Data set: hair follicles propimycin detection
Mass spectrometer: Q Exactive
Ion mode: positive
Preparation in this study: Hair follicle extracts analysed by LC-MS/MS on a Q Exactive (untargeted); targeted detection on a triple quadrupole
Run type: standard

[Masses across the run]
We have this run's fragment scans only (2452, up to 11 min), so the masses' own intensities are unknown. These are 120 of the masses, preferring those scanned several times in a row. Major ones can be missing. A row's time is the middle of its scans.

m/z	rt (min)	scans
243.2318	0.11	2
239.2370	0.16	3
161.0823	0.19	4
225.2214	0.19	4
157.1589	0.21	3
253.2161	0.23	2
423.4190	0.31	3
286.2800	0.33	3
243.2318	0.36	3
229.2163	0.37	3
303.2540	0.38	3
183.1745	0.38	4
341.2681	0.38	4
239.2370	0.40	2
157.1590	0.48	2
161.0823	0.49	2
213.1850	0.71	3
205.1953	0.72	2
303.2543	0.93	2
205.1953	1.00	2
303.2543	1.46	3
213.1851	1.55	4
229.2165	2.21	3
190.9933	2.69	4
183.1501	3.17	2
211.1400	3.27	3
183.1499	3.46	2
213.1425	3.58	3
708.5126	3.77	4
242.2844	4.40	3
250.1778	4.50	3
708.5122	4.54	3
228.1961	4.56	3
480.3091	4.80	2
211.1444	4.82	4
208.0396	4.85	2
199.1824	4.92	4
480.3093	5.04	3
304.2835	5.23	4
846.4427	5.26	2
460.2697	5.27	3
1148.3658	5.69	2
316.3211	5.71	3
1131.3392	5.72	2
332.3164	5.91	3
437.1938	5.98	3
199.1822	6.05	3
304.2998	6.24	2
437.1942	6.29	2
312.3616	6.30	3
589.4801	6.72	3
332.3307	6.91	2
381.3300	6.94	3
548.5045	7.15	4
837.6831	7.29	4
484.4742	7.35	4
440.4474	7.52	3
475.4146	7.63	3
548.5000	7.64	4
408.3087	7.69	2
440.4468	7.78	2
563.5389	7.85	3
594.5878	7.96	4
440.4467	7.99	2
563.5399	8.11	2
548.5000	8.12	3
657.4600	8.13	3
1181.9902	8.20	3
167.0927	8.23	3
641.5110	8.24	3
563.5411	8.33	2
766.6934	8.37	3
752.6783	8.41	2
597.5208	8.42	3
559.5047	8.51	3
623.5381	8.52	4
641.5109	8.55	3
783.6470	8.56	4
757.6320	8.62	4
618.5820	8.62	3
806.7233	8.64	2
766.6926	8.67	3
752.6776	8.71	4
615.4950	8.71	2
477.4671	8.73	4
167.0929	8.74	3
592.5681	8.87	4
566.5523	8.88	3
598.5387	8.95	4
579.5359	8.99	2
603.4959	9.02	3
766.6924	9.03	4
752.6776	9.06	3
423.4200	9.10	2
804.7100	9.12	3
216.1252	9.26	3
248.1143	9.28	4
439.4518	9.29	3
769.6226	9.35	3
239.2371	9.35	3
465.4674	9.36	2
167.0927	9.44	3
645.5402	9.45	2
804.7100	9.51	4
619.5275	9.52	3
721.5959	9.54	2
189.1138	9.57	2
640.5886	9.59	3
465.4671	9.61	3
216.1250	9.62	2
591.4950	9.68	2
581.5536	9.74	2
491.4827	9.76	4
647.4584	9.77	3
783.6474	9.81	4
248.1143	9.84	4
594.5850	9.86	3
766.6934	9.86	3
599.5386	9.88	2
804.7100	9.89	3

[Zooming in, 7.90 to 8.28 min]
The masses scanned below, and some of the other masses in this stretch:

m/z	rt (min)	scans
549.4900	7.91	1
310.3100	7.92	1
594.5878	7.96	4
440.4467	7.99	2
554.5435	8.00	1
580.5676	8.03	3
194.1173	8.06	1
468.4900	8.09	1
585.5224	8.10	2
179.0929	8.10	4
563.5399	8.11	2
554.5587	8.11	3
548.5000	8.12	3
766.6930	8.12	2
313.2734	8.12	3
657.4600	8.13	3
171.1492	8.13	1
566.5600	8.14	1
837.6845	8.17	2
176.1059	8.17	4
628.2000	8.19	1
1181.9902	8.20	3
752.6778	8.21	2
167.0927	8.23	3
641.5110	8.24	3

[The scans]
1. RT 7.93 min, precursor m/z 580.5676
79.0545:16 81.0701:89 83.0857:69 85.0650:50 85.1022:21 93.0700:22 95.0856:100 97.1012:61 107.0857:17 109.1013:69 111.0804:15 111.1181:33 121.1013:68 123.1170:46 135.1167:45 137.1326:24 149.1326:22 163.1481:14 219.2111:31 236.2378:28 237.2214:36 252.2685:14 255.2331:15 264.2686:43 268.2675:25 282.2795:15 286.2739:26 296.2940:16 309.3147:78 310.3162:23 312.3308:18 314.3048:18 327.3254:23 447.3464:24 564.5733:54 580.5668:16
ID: Level 3: Cer 37:1;O2 | C37H73NO3 | [M+H]+.
Peaks:
m/z 580.5668 C37H74NO3+ (precursor)
m/z 327.3254 C21H43O2+
m/z 314.3048 C19H40NO2+
m/z 309.3147 C21H41O+
m/z 296.2940 C19H38NO+
m/z 286.2739 C17H36NO2+
m/z 282.2795 C18H36NO+
m/z 264.2686 C18H34N+
m/z 255.2331 C16H31O2+
m/z 252.2685 C17H34N+
m/z 237.2214 C16H29O+
m/z 236.2378 C16H30N+
m/z 219.2111 C16H27+
m/z 163.1481 C12H19+
m/z 137.1326 C10H17+
m/z 111.0804 C7H11O+
m/z 109.1013 C8H13+
m/z 107.0857 C8H11+
m/z 97.1012 C7H13+
m/z 95.0856 C7H11+
m/z 93.0700 C7H9+
m/z 85.1022 C6H13+
m/z 85.0650 C5H9O+
m/z 83.0857 C6H11+
m/z 81.0701 C6H9+
m/z 79.0545 C6H7+

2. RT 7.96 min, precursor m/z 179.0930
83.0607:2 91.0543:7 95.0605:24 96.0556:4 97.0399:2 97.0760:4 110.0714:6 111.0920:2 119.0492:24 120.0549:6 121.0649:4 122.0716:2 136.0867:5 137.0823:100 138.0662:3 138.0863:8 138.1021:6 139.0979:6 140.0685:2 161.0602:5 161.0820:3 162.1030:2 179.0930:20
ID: Composition C8H11N4O+; not identified further. (p = 0.99).
Peaks:
m/z 179.0930 C8H11N4O+ (precursor)
m/z 137.0823 C6H9N4+ loss of C2H2O
m/z 136.0867 C7H10N3+ loss of HNCO
m/z 110.0714 C5H8N3+ loss of C3H3NO
m/z 97.0760 C5H9N2+ loss of C3H2N2O
m/z 96.0556 C4H6N3+ loss of C4H5NO
m/z 95.0605 C5H7N2+ loss of C3H4N2O

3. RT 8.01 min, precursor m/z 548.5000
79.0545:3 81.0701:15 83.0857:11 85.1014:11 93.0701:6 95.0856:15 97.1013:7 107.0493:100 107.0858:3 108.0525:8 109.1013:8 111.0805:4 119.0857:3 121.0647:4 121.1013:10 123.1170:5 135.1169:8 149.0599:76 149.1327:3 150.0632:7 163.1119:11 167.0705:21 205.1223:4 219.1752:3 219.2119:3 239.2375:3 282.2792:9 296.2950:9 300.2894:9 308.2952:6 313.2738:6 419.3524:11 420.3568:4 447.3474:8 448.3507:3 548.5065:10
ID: By mass alone: 163.1119 C11H15O+, 109.1013 C8H13+, 107.0493 C7H7O+, 97.1013 C7H13+, 95.0856 C7H11+, 93.0701 C7H9+, 85.1014 C6H13+, 83.0857 C6H11+, 81.0701 C6H9+.

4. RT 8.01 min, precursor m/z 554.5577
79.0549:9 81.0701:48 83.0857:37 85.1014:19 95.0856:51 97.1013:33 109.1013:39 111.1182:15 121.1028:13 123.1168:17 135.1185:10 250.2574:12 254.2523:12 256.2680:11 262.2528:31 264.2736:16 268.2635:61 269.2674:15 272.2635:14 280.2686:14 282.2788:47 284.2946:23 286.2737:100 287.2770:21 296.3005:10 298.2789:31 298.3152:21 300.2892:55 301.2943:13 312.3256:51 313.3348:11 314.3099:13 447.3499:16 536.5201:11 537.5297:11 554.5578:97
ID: Losses from the precursor: NH3 to 537.5297. By mass alone: 109.1013 C8H13+, 97.1013 C7H13+, 95.0856 C7H11+, 85.1014 C6H13+, 83.0857 C6H11+, 81.0701 C6H9+, 79.0549 C6H7+.

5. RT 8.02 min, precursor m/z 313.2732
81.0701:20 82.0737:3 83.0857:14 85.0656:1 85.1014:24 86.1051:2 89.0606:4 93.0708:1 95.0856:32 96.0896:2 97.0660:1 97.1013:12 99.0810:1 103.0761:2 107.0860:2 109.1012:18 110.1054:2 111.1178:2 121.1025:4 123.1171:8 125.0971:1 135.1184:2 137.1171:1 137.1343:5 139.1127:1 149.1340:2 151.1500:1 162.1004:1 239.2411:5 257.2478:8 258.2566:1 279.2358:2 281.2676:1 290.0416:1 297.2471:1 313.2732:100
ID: Likely the lipid MG 16:0 (C19H38O4, [M+H-H2O]+). (p = 0.81).
Peaks:
m/z 313.2732 C19H37O3+ (precursor)
m/z 257.2478 C16H33O2+ loss of C3H4O
m/z 111.1178 C8H15+
m/z 109.1012 C8H13+
m/z 107.0860 C8H11+
m/z 103.0761 C5H11O2+
m/z 97.1013 C7H13+
m/z 95.0856 C7H11+
m/z 85.1014 C6H13+
m/z 83.0857 C6H11+
m/z 81.0701 C6H9+

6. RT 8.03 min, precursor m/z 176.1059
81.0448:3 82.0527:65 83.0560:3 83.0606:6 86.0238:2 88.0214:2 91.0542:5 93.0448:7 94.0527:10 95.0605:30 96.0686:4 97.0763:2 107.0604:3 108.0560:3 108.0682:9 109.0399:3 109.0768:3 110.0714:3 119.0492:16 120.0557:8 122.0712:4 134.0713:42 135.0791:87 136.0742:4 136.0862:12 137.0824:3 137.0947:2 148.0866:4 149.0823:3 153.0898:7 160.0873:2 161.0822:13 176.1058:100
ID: By mass alone: 161.0822 C8H9N4+, 134.0713 C7H8N3+, 120.0557 C6H6N3+, 91.0542 C7H7+.

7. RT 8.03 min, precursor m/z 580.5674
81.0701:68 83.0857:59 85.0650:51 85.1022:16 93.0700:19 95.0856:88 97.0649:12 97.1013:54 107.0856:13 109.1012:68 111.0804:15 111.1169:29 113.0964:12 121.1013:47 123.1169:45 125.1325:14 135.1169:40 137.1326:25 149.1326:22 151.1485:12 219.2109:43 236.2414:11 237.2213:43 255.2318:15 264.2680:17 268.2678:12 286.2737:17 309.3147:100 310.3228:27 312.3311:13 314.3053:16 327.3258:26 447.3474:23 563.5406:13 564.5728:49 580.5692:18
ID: Best ion formula, uncertain: C37H74NO3+. The call may need more than this one scan. (p = 0.65).
Peaks:
m/z 580.5692 C37H74NO3+ (precursor)
m/z 563.5406 C37H71O3+ loss of NH3
m/z 327.3258 C21H43O2+
m/z 314.3053 C19H40NO2+
m/z 309.3147 C21H41O+
m/z 286.2737 C17H36NO2+
m/z 264.2680 C18H34N+
m/z 255.2318 C16H31O2+
m/z 237.2213 C16H29O+
m/z 219.2109 C16H27+
m/z 151.1485 C11H19+
m/z 137.1326 C10H17+
m/z 125.1325 C9H17+
m/z 113.0964 C7H13O+
m/z 111.1169 C8H15+
m/z 111.0804 C7H11O+
m/z 109.1012 C8H13+
m/z 107.0856 C8H11+
m/z 97.1013 C7H13+
m/z 97.0649 C6H9O+
m/z 95.0856 C7H11+
m/z 93.0700 C7H9+
m/z 85.1022 C6H13+
m/z 85.0650 C5H9O+
m/z 83.0857 C6H11+
m/z 81.0701 C6H9+

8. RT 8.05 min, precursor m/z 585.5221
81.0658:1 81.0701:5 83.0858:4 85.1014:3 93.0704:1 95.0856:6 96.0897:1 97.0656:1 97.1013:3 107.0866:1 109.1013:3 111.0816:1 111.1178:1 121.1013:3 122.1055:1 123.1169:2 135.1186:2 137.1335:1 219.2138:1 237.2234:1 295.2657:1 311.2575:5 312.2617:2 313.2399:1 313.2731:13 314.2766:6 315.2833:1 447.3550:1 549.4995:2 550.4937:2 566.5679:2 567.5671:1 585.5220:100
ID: Losses from the precursor: 2 H2O to 549.4995. By mass alone: 109.1013 C8H13+, 97.1013 C7H13+, 95.0856 C7H11+, 93.0704 C7H9+, 85.1014 C6H13+, 83.0858 C6H11+, 81.0701 C6H9+.

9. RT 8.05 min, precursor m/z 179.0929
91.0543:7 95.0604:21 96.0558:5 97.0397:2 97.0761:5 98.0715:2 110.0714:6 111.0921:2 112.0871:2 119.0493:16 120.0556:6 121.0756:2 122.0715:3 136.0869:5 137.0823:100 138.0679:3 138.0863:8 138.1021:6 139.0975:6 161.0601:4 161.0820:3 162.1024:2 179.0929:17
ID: Ion C8H11N4O+, likely [M+H]+ of C8H10N4O; structure open. (p = 0.82).
Peaks:
m/z 179.0929 C8H11N4O+ (precursor)
m/z 137.0823 C6H9N4+ loss of C2H2O
m/z 136.0869 C7H10N3+ loss of HNCO
m/z 120.0556 C6H6N3+ loss of C2H5NO
m/z 110.0714 C5H8N3+ loss of C3H3NO
m/z 97.0761 C5H9N2+ loss of C3H2N2O
m/z 96.0558 C4H6N3+ loss of C4H5NO
m/z 95.0604 C5H7N2+ loss of C3H4N2O

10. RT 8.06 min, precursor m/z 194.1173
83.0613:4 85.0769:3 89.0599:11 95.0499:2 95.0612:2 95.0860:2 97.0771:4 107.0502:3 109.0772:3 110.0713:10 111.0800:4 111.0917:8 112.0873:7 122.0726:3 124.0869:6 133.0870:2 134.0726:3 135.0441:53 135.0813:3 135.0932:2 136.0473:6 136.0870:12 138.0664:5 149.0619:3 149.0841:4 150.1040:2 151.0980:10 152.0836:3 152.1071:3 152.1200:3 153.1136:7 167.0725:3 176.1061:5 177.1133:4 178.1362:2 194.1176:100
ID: Best ion formula, uncertain: C11H16NO2+. A better scan would help confirm this.

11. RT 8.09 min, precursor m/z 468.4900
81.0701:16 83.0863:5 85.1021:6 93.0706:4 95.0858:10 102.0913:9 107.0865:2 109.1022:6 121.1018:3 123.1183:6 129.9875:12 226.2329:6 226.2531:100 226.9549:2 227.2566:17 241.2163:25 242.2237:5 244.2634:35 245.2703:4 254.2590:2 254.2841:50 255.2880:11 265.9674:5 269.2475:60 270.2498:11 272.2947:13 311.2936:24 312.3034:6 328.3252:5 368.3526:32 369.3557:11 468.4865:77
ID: By mass alone: 102.0913 C5H12NO+, 95.0858 C7H11+, 81.0701 C6H9+.

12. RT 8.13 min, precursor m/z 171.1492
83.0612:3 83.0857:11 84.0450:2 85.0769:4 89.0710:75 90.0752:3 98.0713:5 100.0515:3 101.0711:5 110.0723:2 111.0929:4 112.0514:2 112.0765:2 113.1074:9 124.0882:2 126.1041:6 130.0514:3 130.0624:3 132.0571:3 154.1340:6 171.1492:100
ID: Ion C9H19N2O+, likely [M+H]+ of C9H18N2O; structure open. (p = 0.80).
Peaks:
m/z 171.1492 C9H19N2O+ (precursor)
m/z 113.1074 C6H13N2+ loss of C3H6O
m/z 101.0711 C4H9N2O+ loss of C5H10
m/z 89.0710 C3H9N2O+ loss of C6H10
m/z 85.0769 C4H9N2+ loss of C5H10O
m/z 83.0857 C6H11+ loss of C3H8N2O

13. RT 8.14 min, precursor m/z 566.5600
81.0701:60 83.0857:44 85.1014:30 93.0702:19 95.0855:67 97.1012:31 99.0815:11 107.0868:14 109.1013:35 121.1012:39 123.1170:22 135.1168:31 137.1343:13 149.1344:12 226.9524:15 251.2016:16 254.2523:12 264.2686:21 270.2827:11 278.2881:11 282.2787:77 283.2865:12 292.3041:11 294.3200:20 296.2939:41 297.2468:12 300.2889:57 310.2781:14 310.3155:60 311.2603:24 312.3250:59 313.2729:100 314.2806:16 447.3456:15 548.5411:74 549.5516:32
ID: By mass alone: 109.1013 C8H13+, 97.1012 C7H13+, 95.0855 C7H11+, 93.0702 C7H9+, 85.1014 C6H13+, 83.0857 C6H11+, 81.0701 C6H9+.

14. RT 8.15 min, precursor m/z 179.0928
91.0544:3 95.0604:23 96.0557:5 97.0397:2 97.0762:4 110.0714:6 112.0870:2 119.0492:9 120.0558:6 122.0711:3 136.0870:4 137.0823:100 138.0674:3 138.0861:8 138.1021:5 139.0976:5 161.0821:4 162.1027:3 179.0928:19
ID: Ion C8H11N4O+, likely [M+H]+ of C8H10N4O; structure open. (p = 0.83).
Peaks:
m/z 179.0928 C8H11N4O+ (precursor)
m/z 137.0823 C6H9N4+ loss of C2H2O
m/z 136.0870 C7H10N3+ loss of HNCO
m/z 120.0558 C6H6N3+ loss of C2H5NO
m/z 110.0714 C5H8N3+ loss of C3H3NO
m/z 97.0762 C5H9N2+ loss of C3H2N2O
m/z 96.0557 C4H6N3+ loss of C4H5NO
m/z 95.0604 C5H7N2+ loss of C3H4N2O

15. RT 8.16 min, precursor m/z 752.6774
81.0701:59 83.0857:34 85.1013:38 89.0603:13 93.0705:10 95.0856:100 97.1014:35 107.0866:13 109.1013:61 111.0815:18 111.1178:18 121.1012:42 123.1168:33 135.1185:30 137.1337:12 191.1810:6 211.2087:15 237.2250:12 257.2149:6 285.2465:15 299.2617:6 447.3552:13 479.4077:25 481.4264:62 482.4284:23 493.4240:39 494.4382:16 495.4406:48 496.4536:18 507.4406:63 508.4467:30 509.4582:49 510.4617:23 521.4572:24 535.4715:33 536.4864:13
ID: Lipid: TG 43:1 (C46H86O6, [M+NH4]+).
Peaks:
m/z 535.4715 C34H63O4+
m/z 521.4572 C33H61O4+
m/z 509.4582 C32H61O4+
m/z 507.4406 C32H59O4+
m/z 495.4406 C31H59O4+
m/z 493.4240 C31H57O4+
m/z 481.4264 C30H57O4+
m/z 285.2465 C20H31N+•
m/z 111.1178 C8H15+
m/z 111.0815 C7H11O+
m/z 109.1013 C8H13+
m/z 107.0866 C8H11+
m/z 97.1014 C7H13+
m/z 95.0856 C7H11+
m/z 93.0705 C7H9+
m/z 85.1013 C6H13+
m/z 83.0857 C6H11+
m/z 81.0701 C6H9+

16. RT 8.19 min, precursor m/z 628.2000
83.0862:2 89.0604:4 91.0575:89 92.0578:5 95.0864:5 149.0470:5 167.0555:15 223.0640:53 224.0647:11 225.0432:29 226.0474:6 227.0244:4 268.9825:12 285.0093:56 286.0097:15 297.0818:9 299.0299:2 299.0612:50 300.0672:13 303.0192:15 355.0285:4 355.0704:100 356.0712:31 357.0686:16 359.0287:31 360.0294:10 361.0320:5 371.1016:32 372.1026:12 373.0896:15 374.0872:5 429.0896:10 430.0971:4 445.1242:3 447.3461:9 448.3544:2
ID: Likely siloxane background ion. (p = 0.95)

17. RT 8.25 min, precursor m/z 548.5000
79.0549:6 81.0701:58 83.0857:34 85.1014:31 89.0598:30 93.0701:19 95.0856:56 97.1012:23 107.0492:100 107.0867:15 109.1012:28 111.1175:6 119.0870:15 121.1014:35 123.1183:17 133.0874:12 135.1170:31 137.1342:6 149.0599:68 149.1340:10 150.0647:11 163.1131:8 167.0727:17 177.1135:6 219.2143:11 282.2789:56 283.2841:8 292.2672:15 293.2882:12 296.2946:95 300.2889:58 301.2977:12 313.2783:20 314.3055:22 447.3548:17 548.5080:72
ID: By mass alone: 111.1175 C8H15+, 109.1012 C8H13+, 107.0492 C7H7O+, 97.1012 C7H13+, 95.0856 C7H11+, 93.0701 C7H9+, 89.0598 C4H9O2+, 85.1014 C6H13+, 83.0857 C6H11+, 81.0701 C6H9+, 79.0549 C6H7+. Often a marker: 89.0598 (polyethylene glycol unit); isomers are possible.

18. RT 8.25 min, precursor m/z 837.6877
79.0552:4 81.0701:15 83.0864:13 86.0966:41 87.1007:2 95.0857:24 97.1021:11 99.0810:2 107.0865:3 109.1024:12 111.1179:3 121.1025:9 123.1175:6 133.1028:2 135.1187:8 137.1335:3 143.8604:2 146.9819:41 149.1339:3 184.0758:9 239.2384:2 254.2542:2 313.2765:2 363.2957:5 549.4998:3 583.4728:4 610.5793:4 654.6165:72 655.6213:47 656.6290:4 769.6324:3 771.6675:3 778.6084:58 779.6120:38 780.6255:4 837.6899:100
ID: By mass alone: 95.0857 C7H11+, 86.0966 C5H12N+, 81.0701 C6H9+.

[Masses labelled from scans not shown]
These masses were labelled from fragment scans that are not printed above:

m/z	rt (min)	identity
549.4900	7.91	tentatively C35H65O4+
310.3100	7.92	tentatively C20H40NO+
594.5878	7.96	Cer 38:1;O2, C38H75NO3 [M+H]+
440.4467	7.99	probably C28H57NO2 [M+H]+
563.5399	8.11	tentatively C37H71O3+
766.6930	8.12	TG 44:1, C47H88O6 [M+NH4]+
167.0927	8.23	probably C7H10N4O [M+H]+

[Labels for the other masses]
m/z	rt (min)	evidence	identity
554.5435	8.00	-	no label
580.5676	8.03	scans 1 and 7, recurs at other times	Cer 37:1;O2, C37H73NO3 [M+H]+ (perhaps background, or a peak's tail)
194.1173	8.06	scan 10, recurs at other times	tentatively C11H16NO2+ (perhaps background, or a peak's tail)
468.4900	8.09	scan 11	no label
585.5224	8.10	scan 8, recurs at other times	no label (perhaps background, or a peak's tail)
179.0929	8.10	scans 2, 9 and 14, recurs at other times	probably C8H10N4O [M+H]+ (perhaps background, or a peak's tail)
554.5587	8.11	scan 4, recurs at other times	no label (perhaps background, or a peak's tail)
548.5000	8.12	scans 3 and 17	no label
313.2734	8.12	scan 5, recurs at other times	likely MG 16:0, C19H38O4 [M+H-H2O]+ (perhaps background, or a peak's tail)
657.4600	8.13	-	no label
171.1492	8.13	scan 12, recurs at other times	probably C9H18N2O [M+H]+ (perhaps background, or a peak's tail)
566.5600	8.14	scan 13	no label
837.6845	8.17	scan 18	no label
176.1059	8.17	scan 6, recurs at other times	no label (perhaps background, or a peak's tail)
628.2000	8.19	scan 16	probably a siloxane background ion
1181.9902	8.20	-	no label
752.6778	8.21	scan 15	TG 43:1, C46H86O6 [M+NH4]+
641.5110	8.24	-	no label